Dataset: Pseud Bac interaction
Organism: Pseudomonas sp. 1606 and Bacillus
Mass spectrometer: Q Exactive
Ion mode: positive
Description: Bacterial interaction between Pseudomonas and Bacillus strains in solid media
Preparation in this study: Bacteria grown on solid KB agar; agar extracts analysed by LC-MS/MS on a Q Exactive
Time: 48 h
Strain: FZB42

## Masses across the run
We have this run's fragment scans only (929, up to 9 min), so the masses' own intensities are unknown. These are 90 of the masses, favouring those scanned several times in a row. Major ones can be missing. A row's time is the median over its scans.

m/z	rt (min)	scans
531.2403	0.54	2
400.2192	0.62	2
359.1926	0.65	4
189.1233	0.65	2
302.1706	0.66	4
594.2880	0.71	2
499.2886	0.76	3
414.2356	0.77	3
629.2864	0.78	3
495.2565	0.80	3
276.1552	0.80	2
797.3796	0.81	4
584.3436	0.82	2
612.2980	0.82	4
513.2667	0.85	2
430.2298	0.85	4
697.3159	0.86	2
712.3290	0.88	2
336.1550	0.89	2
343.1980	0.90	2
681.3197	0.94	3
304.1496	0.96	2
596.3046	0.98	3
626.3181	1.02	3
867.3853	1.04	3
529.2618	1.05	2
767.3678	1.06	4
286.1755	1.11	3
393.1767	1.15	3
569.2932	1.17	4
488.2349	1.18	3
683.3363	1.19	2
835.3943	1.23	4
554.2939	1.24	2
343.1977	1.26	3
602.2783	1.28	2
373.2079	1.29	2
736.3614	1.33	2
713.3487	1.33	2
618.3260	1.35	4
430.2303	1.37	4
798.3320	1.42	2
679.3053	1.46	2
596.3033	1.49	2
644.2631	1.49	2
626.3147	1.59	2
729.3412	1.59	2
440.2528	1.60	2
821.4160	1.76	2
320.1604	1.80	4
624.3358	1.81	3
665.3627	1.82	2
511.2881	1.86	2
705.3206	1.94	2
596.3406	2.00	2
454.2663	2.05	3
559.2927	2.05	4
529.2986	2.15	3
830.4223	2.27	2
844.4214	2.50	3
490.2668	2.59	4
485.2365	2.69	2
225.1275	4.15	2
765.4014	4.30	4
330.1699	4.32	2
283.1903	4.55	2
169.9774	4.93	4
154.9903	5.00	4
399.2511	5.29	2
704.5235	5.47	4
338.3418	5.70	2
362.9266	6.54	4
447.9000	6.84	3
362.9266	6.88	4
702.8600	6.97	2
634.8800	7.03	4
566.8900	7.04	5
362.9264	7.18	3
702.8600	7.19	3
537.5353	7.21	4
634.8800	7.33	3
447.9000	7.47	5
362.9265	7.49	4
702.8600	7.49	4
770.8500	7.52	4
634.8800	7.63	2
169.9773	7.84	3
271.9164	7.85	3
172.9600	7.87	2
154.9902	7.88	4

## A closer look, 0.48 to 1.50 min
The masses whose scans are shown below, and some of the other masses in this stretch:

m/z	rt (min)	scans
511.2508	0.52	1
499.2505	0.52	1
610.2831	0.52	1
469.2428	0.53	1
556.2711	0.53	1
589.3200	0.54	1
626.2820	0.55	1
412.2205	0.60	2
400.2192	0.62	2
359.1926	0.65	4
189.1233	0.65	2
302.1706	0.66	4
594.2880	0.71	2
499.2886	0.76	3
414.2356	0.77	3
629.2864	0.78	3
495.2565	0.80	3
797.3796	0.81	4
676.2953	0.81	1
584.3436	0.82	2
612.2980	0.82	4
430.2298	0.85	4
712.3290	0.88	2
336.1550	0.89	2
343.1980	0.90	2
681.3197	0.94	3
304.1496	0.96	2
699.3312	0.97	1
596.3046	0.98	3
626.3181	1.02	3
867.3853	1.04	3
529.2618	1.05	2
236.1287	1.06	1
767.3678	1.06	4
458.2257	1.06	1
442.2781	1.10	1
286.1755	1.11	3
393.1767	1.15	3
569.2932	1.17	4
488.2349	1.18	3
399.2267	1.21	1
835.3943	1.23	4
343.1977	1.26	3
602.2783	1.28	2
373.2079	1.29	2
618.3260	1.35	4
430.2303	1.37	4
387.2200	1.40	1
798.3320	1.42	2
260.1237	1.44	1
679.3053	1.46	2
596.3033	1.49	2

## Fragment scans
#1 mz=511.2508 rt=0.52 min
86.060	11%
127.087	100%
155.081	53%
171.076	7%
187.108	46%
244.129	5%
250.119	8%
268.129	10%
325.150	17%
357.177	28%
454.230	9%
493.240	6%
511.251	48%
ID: Tentatively CC(NC(=O)C1CCCN1C(=O)CNC(=O)C1CC(O)CN1C(=O)C1CCCN1C(=O)CN)C(=O)O or a related isomer (C22H34N6O8, [M+H]+). Confidence 0.62.
Peaks: m/z 86.060 C4H8NO+; m/z 127.087 C6H11N2O+; m/z 155.081 C7H11N2O2+; m/z 171.076 C7H11N2O3+; m/z 187.108 C8H15N2O3+; m/z 244.129 C10H18N3O4+; m/z 250.119 C12H16N3O3+; m/z 268.129 C12H18N3O4+; m/z 325.150 C14H21N4O5+; m/z 357.177 C15H25N4O6+; m/z 454.230 C20H32N5O7+ (C2H3NO lost); m/z 493.240 C22H33N6O7+ (H2O lost); m/z 511.251 C22H35N6O8+ (precursor)

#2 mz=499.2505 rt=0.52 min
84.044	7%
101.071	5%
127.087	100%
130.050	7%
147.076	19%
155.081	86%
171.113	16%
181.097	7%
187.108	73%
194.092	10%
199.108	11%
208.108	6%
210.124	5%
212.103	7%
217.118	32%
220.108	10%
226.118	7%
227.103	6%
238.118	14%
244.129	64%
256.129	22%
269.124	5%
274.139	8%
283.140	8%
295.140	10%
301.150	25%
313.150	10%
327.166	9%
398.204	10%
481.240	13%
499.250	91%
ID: Ion C21H35N6O8+, likely [M+H]+ of C21H34N6O8; structure open. Confidence 0.87. Class: Polypeptides. This scan alone may not settle the call.
Peaks: m/z 84.044 C4H6NO+; m/z 101.071 C4H9N2O+; m/z 127.087 C6H11N2O+; m/z 130.050 C5H8NO3+; m/z 147.076 C5H11N2O3+; m/z 155.081 C7H11N2O2+; m/z 171.113 C8H15N2O2+; m/z 181.097 C9H13N2O2+; m/z 187.108 C8H15N2O3+; m/z 194.092 C9H12N3O2+; m/z 199.108 C9H15N2O3+; m/z 208.108 C10H14N3O2+; m/z 210.124 C10H16N3O2+; m/z 212.103 C9H14N3O3+; m/z 217.118 C9H17N2O4+; m/z 220.108 C11H14N3O2+; m/z 226.118 C10H16N3O3+; m/z 227.103 C10H15N2O4+; m/z 238.118 C11H16N3O3+; m/z 244.129 C10H18N3O4+; m/z 256.129 C11H18N3O4+; m/z 274.139 C11H20N3O5+; m/z 301.150 C12H21N4O5+; m/z 313.150 C13H21N4O5+; m/z 327.166 C14H23N4O5+; m/z 398.204 C17H28N5O6+; m/z 481.240 C21H33N6O7+ (H2O lost); m/z 499.250 C21H35N6O8+ (precursor)

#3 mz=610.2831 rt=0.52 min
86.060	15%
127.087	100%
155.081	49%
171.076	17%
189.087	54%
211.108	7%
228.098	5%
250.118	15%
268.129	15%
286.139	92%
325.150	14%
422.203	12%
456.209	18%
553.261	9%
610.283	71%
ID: Tentatively NCC(=O)N1CCCC1C(=O)N1CC(O)CC1C(=O)NCC(=O)N1CCCC1C(=O)N1CC(O)CC1C(=O)NCC(=O)O or a related isomer (C26H39N7O10, [M+H]+). Confidence 0.62.
Peaks: m/z 86.060 C4H8NO+; m/z 127.087 C6H11N2O+; m/z 155.081 C7H11N2O2+; m/z 171.076 C7H11N2O3+; m/z 189.087 C7H13N2O4+; m/z 211.108 C10H15N2O3+; m/z 228.098 C9H14N3O4+; m/z 250.118 C12H16N3O3+; m/z 268.129 C12H18N3O4+; m/z 286.139 C12H20N3O5+; m/z 456.209 C19H30N5O8+; m/z 553.261 C24H37N6O9+ (C2H3NO lost); m/z 610.283 C26H40N7O10+ (precursor)

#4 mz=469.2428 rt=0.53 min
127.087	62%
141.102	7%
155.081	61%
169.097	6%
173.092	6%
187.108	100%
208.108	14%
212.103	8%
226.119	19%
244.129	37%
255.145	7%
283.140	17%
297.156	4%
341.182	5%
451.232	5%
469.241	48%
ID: Tentatively CC(NC(=O)C1CCCN1C(=O)CNC(=O)C(C)NC(=O)C1CCCN1C(=O)CN)C(=O)O or a related isomer (C20H32N6O7, [M+H]+). Confidence 0.66. Class: Polypeptides.
Peaks: m/z 127.087 C6H11N2O+; m/z 141.102 C7H13N2O+; m/z 155.081 C7H11N2O2+; m/z 169.097 C8H13N2O2+; m/z 173.092 C7H13N2O3+; m/z 187.108 C8H15N2O3+; m/z 208.108 C10H14N3O2+; m/z 212.103 C9H14N3O3+; m/z 226.119 C10H16N3O3+; m/z 244.129 C10H18N3O4+; m/z 283.140 C12H19N4O4+; m/z 297.156 C13H21N4O4+; m/z 341.182 C15H25N4O5+; m/z 451.232 C20H31N6O6+ (H2O lost); m/z 469.241 C20H33N6O7+ (precursor)

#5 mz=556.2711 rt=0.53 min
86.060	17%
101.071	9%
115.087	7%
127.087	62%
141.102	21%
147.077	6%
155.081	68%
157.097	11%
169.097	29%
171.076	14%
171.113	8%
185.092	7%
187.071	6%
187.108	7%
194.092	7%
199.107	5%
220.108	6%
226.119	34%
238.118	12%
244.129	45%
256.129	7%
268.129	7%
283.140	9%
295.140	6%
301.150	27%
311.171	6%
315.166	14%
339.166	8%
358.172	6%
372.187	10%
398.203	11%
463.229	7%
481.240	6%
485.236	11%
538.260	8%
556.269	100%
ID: Losses from the precursor: H2O to 538.260. Ranked ion formulas (unconfirmed): C22H42N3O13+ 0.77. Top candidate: [M+H]+ of C22H41N3O13. If C22H42N3O13+: assigned product ions: 538.260 C22H40N3O12+, 481.240 C20H37N2O11+, 463.229 C20H35N2O10+, 398.203 C16H32NO10+, 372.187 C14H30NO10+, 358.172 C13H28NO10+, 339.166 C14H27O9+, 315.166 C12H27O9+, 311.171 C13H27O8+, 301.150 C11H25O9+, 295.140 C12H23O8+, 283.140 C11H23O8+, 268.129 C12H18N3O4+, 256.129 C11H18N3O4+, 244.129 C10H18N3O4+, 238.118 C11H16N3O3+, 226.119 C10H16N3O3+, 220.108 C11H14N3O2+, 199.107 C9H15N2O3+, 194.092 C9H12N3O2+, 187.108 C8H15N2O3+, 187.071 C7H11N2O4+, 185.092 C8H13N2O3+, 171.113 C8H15N2O2+, 171.076 C7H11N2O3+, 169.097 C8H13N2O2+, 157.097 C7H13N2O2+, 155.081 C7H11N2O2+, 147.077 C5H11N2O3+, 141.102 C7H13N2O+, 127.087 C6H11N2O+, 115.087 C5H11N2O+, 101.071 C4H9N2O+, 86.060 C4H8NO+.

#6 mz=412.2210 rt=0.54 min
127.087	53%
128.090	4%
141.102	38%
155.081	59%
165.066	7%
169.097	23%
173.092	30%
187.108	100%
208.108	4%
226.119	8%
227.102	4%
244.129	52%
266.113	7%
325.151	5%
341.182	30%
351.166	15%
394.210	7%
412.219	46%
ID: Ion formula probably C18H30N5O6+. Another ion of the same compound would help confirm this. Confidence 0.69.
Peaks: m/z 127.087 C6H11N2O+; m/z 141.102 C7H13N2O+; m/z 155.081 C7H11N2O2+; m/z 165.066 C8H9N2O2+; m/z 169.097 C8H13N2O2+; m/z 173.092 C7H13N2O3+; m/z 187.108 C8H15N2O3+; m/z 208.108 C10H14N3O2+; m/z 226.119 C10H16N3O3+; m/z 227.102 C10H15N2O4+; m/z 244.129 C10H18N3O4+; m/z 266.113 C12H16N3O4+; m/z 325.151 C14H21N4O5+ (C4H9NO lost); m/z 341.182 C15H25N4O5+ (C3H5NO lost); m/z 351.166 C16H23N4O5+ (C2H7NO lost); m/z 394.210 C18H28N5O5+ (H2O lost); m/z 412.219 C18H30N5O6+ (precursor)

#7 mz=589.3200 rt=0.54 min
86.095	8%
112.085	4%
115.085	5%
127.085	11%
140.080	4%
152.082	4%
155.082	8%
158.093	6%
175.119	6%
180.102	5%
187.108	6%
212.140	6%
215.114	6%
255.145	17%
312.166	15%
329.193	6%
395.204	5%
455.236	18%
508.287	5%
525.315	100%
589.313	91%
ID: Small ions: 158.093 C6H12N3O2+, 155.082 C7H11N2O2+.

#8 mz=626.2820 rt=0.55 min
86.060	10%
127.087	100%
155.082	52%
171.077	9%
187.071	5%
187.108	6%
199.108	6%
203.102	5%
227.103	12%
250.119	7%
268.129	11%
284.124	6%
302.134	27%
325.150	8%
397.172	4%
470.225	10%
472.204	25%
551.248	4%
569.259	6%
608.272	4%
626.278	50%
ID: Ion C26H40N7O11+, likely [M+H]+ of C26H39N7O11; structure open. Confidence 0.89. Class: Polypeptides.
Peaks: m/z 86.060 C4H8NO+; m/z 127.087 C6H11N2O+; m/z 155.082 C7H11N2O2+; m/z 171.077 C7H11N2O3+; m/z 187.071 C7H11N2O4+; m/z 187.108 C8H15N2O3+; m/z 199.108 C9H15N2O3+; m/z 203.102 C8H15N2O4+; m/z 227.103 C10H15N2O4+; m/z 250.119 C12H16N3O3+; m/z 268.129 C12H18N3O4+; m/z 284.124 C12H18N3O5+; m/z 302.134 C10H18N6O5+•; m/z 470.225 C20H32N5O8+; m/z 472.204 C19H30N5O9+; m/z 626.278 C26H40N7O11+ (precursor)

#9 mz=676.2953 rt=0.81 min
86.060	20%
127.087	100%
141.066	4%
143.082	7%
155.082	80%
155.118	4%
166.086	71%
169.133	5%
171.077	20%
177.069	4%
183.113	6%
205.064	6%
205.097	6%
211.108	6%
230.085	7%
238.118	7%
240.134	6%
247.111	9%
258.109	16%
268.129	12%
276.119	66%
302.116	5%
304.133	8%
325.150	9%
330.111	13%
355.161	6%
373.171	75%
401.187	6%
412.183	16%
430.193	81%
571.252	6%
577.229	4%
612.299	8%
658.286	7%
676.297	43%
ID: Ion C27H46N7O11S+, likely [M+H]+ of C27H45N7O11S; structure open. Confidence 0.94.
Peaks: m/z 86.060 C4H8NO+; m/z 127.087 C6H11N2O+; m/z 141.066 C6H9N2O2+; m/z 143.082 C6H11N2O2+; m/z 155.082 C7H11N2O2+; m/z 155.118 C8H15N2O+; m/z 169.133 C9H17N2O+; m/z 171.077 C7H11N2O3+; m/z 177.069 C6H13N2O2S+; m/z 183.113 C9H15N2O2+; m/z 205.097 C11H13N2O2+; m/z 211.108 C10H15N2O3+; m/z 238.118 C11H16N3O3+; m/z 240.134 C11H18N3O3+; m/z 258.109 C10H16N3O5+; m/z 268.129 C12H18N3O4+; m/z 276.119 C10H18N3O6+; m/z 430.193 C17H28N5O8+; m/z 571.252 C27H35N6O8+; m/z 577.229 C22H37N6O10S+ (C5H9NO lost); m/z 612.299 C26H42N7O10+ (CH4OS lost); m/z 658.286 C27H44N7O10S+ (H2O lost); m/z 676.297 C27H46N7O11S+ (precursor)

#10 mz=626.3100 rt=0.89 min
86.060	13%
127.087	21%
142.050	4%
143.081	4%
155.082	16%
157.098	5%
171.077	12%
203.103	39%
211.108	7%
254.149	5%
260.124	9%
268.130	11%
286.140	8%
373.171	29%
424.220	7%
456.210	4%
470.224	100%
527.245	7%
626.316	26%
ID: Small ions: 171.077 C7H11N2O3+, 155.082 C7H11N2O2+, 127.087 C6H11N2O+, 86.060 C4H8NO+.

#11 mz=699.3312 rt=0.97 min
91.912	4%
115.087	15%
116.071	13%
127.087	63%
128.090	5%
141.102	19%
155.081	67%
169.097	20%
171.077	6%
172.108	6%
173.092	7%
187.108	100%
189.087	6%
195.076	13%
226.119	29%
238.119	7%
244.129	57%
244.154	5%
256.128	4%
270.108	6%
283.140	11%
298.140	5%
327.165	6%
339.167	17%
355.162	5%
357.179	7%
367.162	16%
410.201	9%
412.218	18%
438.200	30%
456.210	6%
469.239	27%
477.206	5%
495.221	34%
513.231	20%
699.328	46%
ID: Ion formula probably C29H47N8O12+. Another ion of the same compound would help confirm this. Confidence 0.89.
Peaks: m/z 115.087 C5H11N2O+; m/z 116.071 C5H10NO2+; m/z 127.087 C6H11N2O+; m/z 141.102 C7H13N2O+; m/z 155.081 C7H11N2O2+; m/z 169.097 C8H13N2O2+; m/z 171.077 C7H11N2O3+; m/z 172.108 C7H14N3O2+; m/z 173.092 C7H13N2O3+; m/z 187.108 C8H15N2O3+; m/z 189.087 C7H13N2O4+; m/z 195.076 C9H11N2O3+; m/z 226.119 C10H16N3O3+; m/z 238.119 C11H16N3O3+; m/z 244.129 C10H18N3O4+; m/z 270.108 C11H16N3O5+; m/z 298.140 C13H20N3O5+; m/z 357.179 C16H21N8O2+; m/z 410.201 C13H28N7O8+; m/z 477.206 C16H29N8O9+; m/z 699.328 C29H47N8O12+ (precursor)

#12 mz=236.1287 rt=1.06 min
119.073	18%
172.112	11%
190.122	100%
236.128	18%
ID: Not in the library, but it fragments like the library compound (CC(O)CNC(Cc1ccccc1)C(=O)O) offset by +12.0000 = +C. Likely C13H17NO3, observed as [M+H]+. The link is tentative.
Peaks: m/z 172.112 C12H14N+ (CH2O2 + H2O lost); m/z 190.122 C12H16NO+ (CH2O2 lost); m/z 236.128 C13H18NO3+ (precursor)

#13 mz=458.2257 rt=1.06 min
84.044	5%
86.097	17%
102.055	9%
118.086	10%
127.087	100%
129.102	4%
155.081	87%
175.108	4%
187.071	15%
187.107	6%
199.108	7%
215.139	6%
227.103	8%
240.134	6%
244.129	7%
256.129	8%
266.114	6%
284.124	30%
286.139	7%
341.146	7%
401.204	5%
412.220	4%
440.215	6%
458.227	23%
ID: Ion C19H32N5O8+, likely [M+H]+ of C19H31N5O8; structure open. This scan alone may not settle the call. Confidence 0.70.
Ranked candidates for C19H31N5O8 [M+H]+: 0.12 CC(C)C(NC(=O)CNC(=O)C(CCC(=O)O)NC(=O)C1CCCN1C(=O)CN)C(=O)O (in silico); 0.88 not listed
Peaks: m/z 84.044 C4H6NO+; m/z 86.097 C5H12N+; m/z 102.055 C4H8NO2+; m/z 118.086 C5H12NO2+; m/z 127.087 C6H11N2O+; m/z 129.102 C6H13N2O+; m/z 155.081 C7H11N2O2+; m/z 175.108 C7H15N2O3+; m/z 187.071 C7H11N2O4+; m/z 187.107 C8H15N2O3+; m/z 199.108 C9H15N2O3+; m/z 215.139 C10H19N2O3+; m/z 227.103 C10H15N2O4+; m/z 240.134 C11H18N3O3+; m/z 244.129 C10H18N3O4+; m/z 256.129 C11H18N3O4+; m/z 266.114 C12H16N3O4+; m/z 284.124 C12H18N3O5+; m/z 286.139 C12H20N3O5+; m/z 341.146 C14H21N4O6+; m/z 401.204 C17H29N4O7+ (C2H3NO lost); m/z 412.220 C18H30N5O6+ (CH2O2 lost); m/z 440.215 C19H30N5O7+ (H2O lost); m/z 458.227 C19H32N5O8+ (precursor)

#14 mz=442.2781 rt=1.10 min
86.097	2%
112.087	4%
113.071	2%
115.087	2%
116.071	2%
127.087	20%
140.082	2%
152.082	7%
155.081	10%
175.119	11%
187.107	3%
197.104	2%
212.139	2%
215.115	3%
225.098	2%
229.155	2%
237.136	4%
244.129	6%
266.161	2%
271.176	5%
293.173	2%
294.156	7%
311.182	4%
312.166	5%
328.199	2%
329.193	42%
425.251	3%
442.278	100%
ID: Ion formula probably C19H36N7O5+. Confidence 0.59. Class: Polypeptides.
Peaks: m/z 86.097 C5H12N+; m/z 112.087 C5H10N3+; m/z 113.071 C5H9N2O+; m/z 115.087 C5H11N2O+; m/z 116.071 C5H10NO2+; m/z 127.087 C6H11N2O+; m/z 140.082 C6H10N3O+; m/z 152.082 C7H10N3O+; m/z 155.081 C7H11N2O2+; m/z 175.119 C6H15N4O2+; m/z 197.104 C8H13N4O2+; m/z 212.139 C10H18N3O2+; m/z 215.115 C8H15N4O3+; m/z 225.098 C9H13N4O3+; m/z 229.155 C11H21N2O3+; m/z 237.136 C11H17N4O2+; m/z 244.129 C10H18N3O4+; m/z 266.161 C12H20N5O2+; m/z 271.176 C12H23N4O3+; m/z 293.173 C13H21N6O2+; m/z 294.156 C13H20N5O3+; m/z 311.182 C13H23N6O3+; m/z 312.166 C13H22N5O4+; m/z 328.199 C14H26N5O4+; m/z 329.193 C13H25N6O4+; m/z 425.251 C19H33N6O5+ (NH3 lost); m/z 442.278 C19H36N7O5+ (precursor)

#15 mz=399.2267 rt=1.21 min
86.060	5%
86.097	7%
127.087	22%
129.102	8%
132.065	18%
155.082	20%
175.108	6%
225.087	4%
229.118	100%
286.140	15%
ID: Small ions: 155.082 C7H11N2O2+, 132.065 C5H10NO3+, 129.102 C6H13N2O+, 127.087 C6H11N2O+, 86.097 C5H12N+. Ranked ion formulas (unconfirmed): C23H31N2O4+ 0.17.

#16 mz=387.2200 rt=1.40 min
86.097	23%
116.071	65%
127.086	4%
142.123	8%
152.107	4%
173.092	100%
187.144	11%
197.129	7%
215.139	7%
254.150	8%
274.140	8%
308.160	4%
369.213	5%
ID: Small ions: 173.092 C7H13N2O3+, 142.123 C8H16NO+, 116.071 C5H10NO2+, 86.097 C5H12N+. Commonly read as 86.097 (leucine or isoleucine immonium), though other structures fit.

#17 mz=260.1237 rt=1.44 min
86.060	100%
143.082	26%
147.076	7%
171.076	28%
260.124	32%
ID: Ion C10H18N3O5+, likely [M+H]+ of C10H17N3O5; structure open. Confidence 0.99. Class: Carboxylic acids and derivatives.
Ranked candidates for C10H17N3O5 [M+H]+: 0.22 CC(NC(=O)CNC(=O)C1CC(O)CN1)C(=O)O (in silico); 0.78 not listed
Peaks: m/z 86.060 C4H8NO+; m/z 143.082 C6H11N2O2+; m/z 147.076 C5H11N2O3+; m/z 171.076 C7H11N2O3+ (C3H7NO2 lost); m/z 260.124 C10H18N3O5+ (precursor)

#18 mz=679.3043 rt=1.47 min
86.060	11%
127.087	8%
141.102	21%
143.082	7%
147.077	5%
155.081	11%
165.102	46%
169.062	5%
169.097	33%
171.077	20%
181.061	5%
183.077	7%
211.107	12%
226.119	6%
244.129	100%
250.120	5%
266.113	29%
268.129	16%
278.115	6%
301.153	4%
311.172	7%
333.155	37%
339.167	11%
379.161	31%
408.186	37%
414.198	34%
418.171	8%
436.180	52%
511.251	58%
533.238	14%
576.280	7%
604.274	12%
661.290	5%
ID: Ion C29H43N8O11+, likely [M+H]+ of C29H42N8O11; structure open. Confidence 0.93.
Peaks: m/z 86.060 C4H8NO+; m/z 127.087 C6H11N2O+; m/z 141.102 C7H13N2O+; m/z 143.082 C6H11N2O2+; m/z 147.077 C5H11N2O3+; m/z 155.081 C7H11N2O2+; m/z 165.102 C9H13N2O+; m/z 169.062 C7H9N2O3+; m/z 169.097 C8H13N2O2+; m/z 171.077 C7H11N2O3+; m/z 181.061 C8H9N2O3+; m/z 183.077 C8H11N2O3+; m/z 211.107 C10H15N2O3+; m/z 226.119 C10H16N3O3+; m/z 244.129 C10H18N3O4+; m/z 266.113 C12H16N3O4+; m/z 268.129 C12H18N3O4+; m/z 301.153 C13H17N8O+; m/z 311.172 C14H23N4O4+; m/z 511.251 C22H35N6O8+

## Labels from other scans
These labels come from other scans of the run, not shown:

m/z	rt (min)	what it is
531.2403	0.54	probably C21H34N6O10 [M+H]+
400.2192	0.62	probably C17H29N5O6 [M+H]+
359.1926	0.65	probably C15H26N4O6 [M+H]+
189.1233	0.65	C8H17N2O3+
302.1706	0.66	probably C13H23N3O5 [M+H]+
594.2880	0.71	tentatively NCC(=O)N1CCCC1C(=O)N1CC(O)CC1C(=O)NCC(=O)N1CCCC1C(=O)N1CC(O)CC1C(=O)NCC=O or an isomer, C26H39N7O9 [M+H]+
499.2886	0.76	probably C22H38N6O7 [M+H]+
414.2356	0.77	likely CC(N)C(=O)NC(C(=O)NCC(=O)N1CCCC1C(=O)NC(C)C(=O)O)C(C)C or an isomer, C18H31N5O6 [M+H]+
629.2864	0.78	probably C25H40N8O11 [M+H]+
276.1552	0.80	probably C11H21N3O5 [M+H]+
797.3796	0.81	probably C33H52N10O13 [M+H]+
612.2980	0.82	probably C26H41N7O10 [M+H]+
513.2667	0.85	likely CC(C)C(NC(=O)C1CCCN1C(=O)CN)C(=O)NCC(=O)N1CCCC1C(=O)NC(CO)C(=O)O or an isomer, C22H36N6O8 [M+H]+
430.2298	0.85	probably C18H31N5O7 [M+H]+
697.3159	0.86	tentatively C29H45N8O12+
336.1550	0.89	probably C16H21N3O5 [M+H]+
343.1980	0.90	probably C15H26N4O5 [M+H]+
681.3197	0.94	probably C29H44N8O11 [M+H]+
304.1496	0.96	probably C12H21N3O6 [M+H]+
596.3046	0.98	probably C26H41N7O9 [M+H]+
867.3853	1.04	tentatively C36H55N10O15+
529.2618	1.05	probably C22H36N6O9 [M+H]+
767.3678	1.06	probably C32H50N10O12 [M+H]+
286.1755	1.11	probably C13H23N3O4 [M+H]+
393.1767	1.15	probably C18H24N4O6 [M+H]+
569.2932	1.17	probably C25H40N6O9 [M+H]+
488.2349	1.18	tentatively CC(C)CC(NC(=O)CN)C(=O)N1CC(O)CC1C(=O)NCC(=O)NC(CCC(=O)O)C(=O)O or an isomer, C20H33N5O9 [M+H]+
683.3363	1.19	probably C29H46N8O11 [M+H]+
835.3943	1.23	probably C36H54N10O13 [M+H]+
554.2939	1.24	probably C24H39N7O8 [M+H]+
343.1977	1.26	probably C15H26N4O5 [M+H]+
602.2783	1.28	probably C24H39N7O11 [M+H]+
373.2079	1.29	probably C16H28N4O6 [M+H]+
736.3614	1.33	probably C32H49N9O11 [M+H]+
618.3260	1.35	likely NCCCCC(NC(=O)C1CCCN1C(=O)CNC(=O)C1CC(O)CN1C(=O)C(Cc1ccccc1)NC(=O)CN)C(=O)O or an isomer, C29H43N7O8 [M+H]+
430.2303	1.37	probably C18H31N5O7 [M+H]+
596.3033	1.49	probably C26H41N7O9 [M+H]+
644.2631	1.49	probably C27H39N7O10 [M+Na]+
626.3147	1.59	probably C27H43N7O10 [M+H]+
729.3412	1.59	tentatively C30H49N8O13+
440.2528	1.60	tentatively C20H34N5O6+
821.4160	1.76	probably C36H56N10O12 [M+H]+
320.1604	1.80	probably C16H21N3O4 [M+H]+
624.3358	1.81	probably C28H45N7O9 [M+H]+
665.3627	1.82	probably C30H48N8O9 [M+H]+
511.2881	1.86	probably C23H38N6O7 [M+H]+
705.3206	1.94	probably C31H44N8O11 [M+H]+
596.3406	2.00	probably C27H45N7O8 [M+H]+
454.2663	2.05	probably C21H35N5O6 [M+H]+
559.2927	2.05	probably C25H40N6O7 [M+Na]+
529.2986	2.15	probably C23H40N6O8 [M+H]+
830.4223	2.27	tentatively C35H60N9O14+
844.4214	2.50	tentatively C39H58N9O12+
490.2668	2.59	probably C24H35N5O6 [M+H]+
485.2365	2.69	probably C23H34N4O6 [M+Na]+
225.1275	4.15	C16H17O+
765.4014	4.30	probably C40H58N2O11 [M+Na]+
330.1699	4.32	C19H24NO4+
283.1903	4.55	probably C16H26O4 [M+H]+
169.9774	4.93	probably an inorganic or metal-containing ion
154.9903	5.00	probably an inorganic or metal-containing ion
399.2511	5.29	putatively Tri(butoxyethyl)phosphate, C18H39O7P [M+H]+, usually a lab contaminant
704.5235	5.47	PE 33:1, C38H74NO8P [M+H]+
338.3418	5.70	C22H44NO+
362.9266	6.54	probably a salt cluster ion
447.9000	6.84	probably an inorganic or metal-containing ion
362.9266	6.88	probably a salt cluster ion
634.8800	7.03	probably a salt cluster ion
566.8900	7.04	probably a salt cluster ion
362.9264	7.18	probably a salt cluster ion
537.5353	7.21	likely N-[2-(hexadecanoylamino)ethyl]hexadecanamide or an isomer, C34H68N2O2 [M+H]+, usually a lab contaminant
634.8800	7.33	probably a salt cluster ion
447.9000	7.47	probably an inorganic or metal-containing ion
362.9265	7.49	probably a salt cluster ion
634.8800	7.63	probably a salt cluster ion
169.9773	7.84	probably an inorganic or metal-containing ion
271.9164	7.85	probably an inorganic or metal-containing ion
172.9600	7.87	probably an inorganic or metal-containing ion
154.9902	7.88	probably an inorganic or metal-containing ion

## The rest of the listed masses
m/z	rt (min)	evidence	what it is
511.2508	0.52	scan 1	tentatively CC(NC(=O)C1CCCN1C(=O)CNC(=O)C1CC(O)CN1C(=O)C1CCCN1C(=O)CN)C(=O)O or an isomer, C22H34N6O8 [M+H]+
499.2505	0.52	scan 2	probably C21H34N6O8 [M+H]+
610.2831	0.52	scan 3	tentatively NCC(=O)N1CCCC1C(=O)N1CC(O)CC1C(=O)NCC(=O)N1CCCC1C(=O)N1CC(O)CC1C(=O)NCC(=O)O or an isomer, C26H39N7O10 [M+H]+
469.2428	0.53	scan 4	tentatively CC(NC(=O)C1CCCN1C(=O)CNC(=O)C(C)NC(=O)C1CCCN1C(=O)CN)C(=O)O or an isomer, C20H32N6O7 [M+H]+
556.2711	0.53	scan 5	unknown
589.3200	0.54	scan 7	unknown
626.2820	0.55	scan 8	probably C26H39N7O11 [M+H]+
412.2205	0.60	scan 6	tentatively C18H30N5O6+
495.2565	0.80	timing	probably [M+H-H2O]+ of the molecule that gives 513.2667 (C22H36N6O8)
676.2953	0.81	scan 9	probably C27H45N7O11S [M+H]+
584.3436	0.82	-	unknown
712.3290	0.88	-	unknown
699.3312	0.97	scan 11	tentatively C29H47N8O12+
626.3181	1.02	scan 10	unknown
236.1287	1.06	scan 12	probably C13H17NO3 [M+H]+
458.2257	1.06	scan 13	probably C19H31N5O8 [M+H]+
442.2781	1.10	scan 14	tentatively C19H36N7O5+
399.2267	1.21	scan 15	unknown
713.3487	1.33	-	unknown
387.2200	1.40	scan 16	unknown
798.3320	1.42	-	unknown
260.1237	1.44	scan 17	probably C10H17N3O5 [M+H]+
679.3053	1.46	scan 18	probably C29H42N8O11 [M+H]+
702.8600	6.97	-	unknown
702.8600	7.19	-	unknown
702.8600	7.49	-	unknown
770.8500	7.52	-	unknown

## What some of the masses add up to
- At 0.85 min, 2 masses probably come from one molecule, likely CC(C)C(NC(=O)C1CCCN1C(=O)CN)C(=O)NCC(=O)N1CCCC1C(=O)NC(CO)C(=O)O or an isomer (C22H36N6O8): 513.2667 [M+H]+ and 495.2565 [M+H-H2O]+.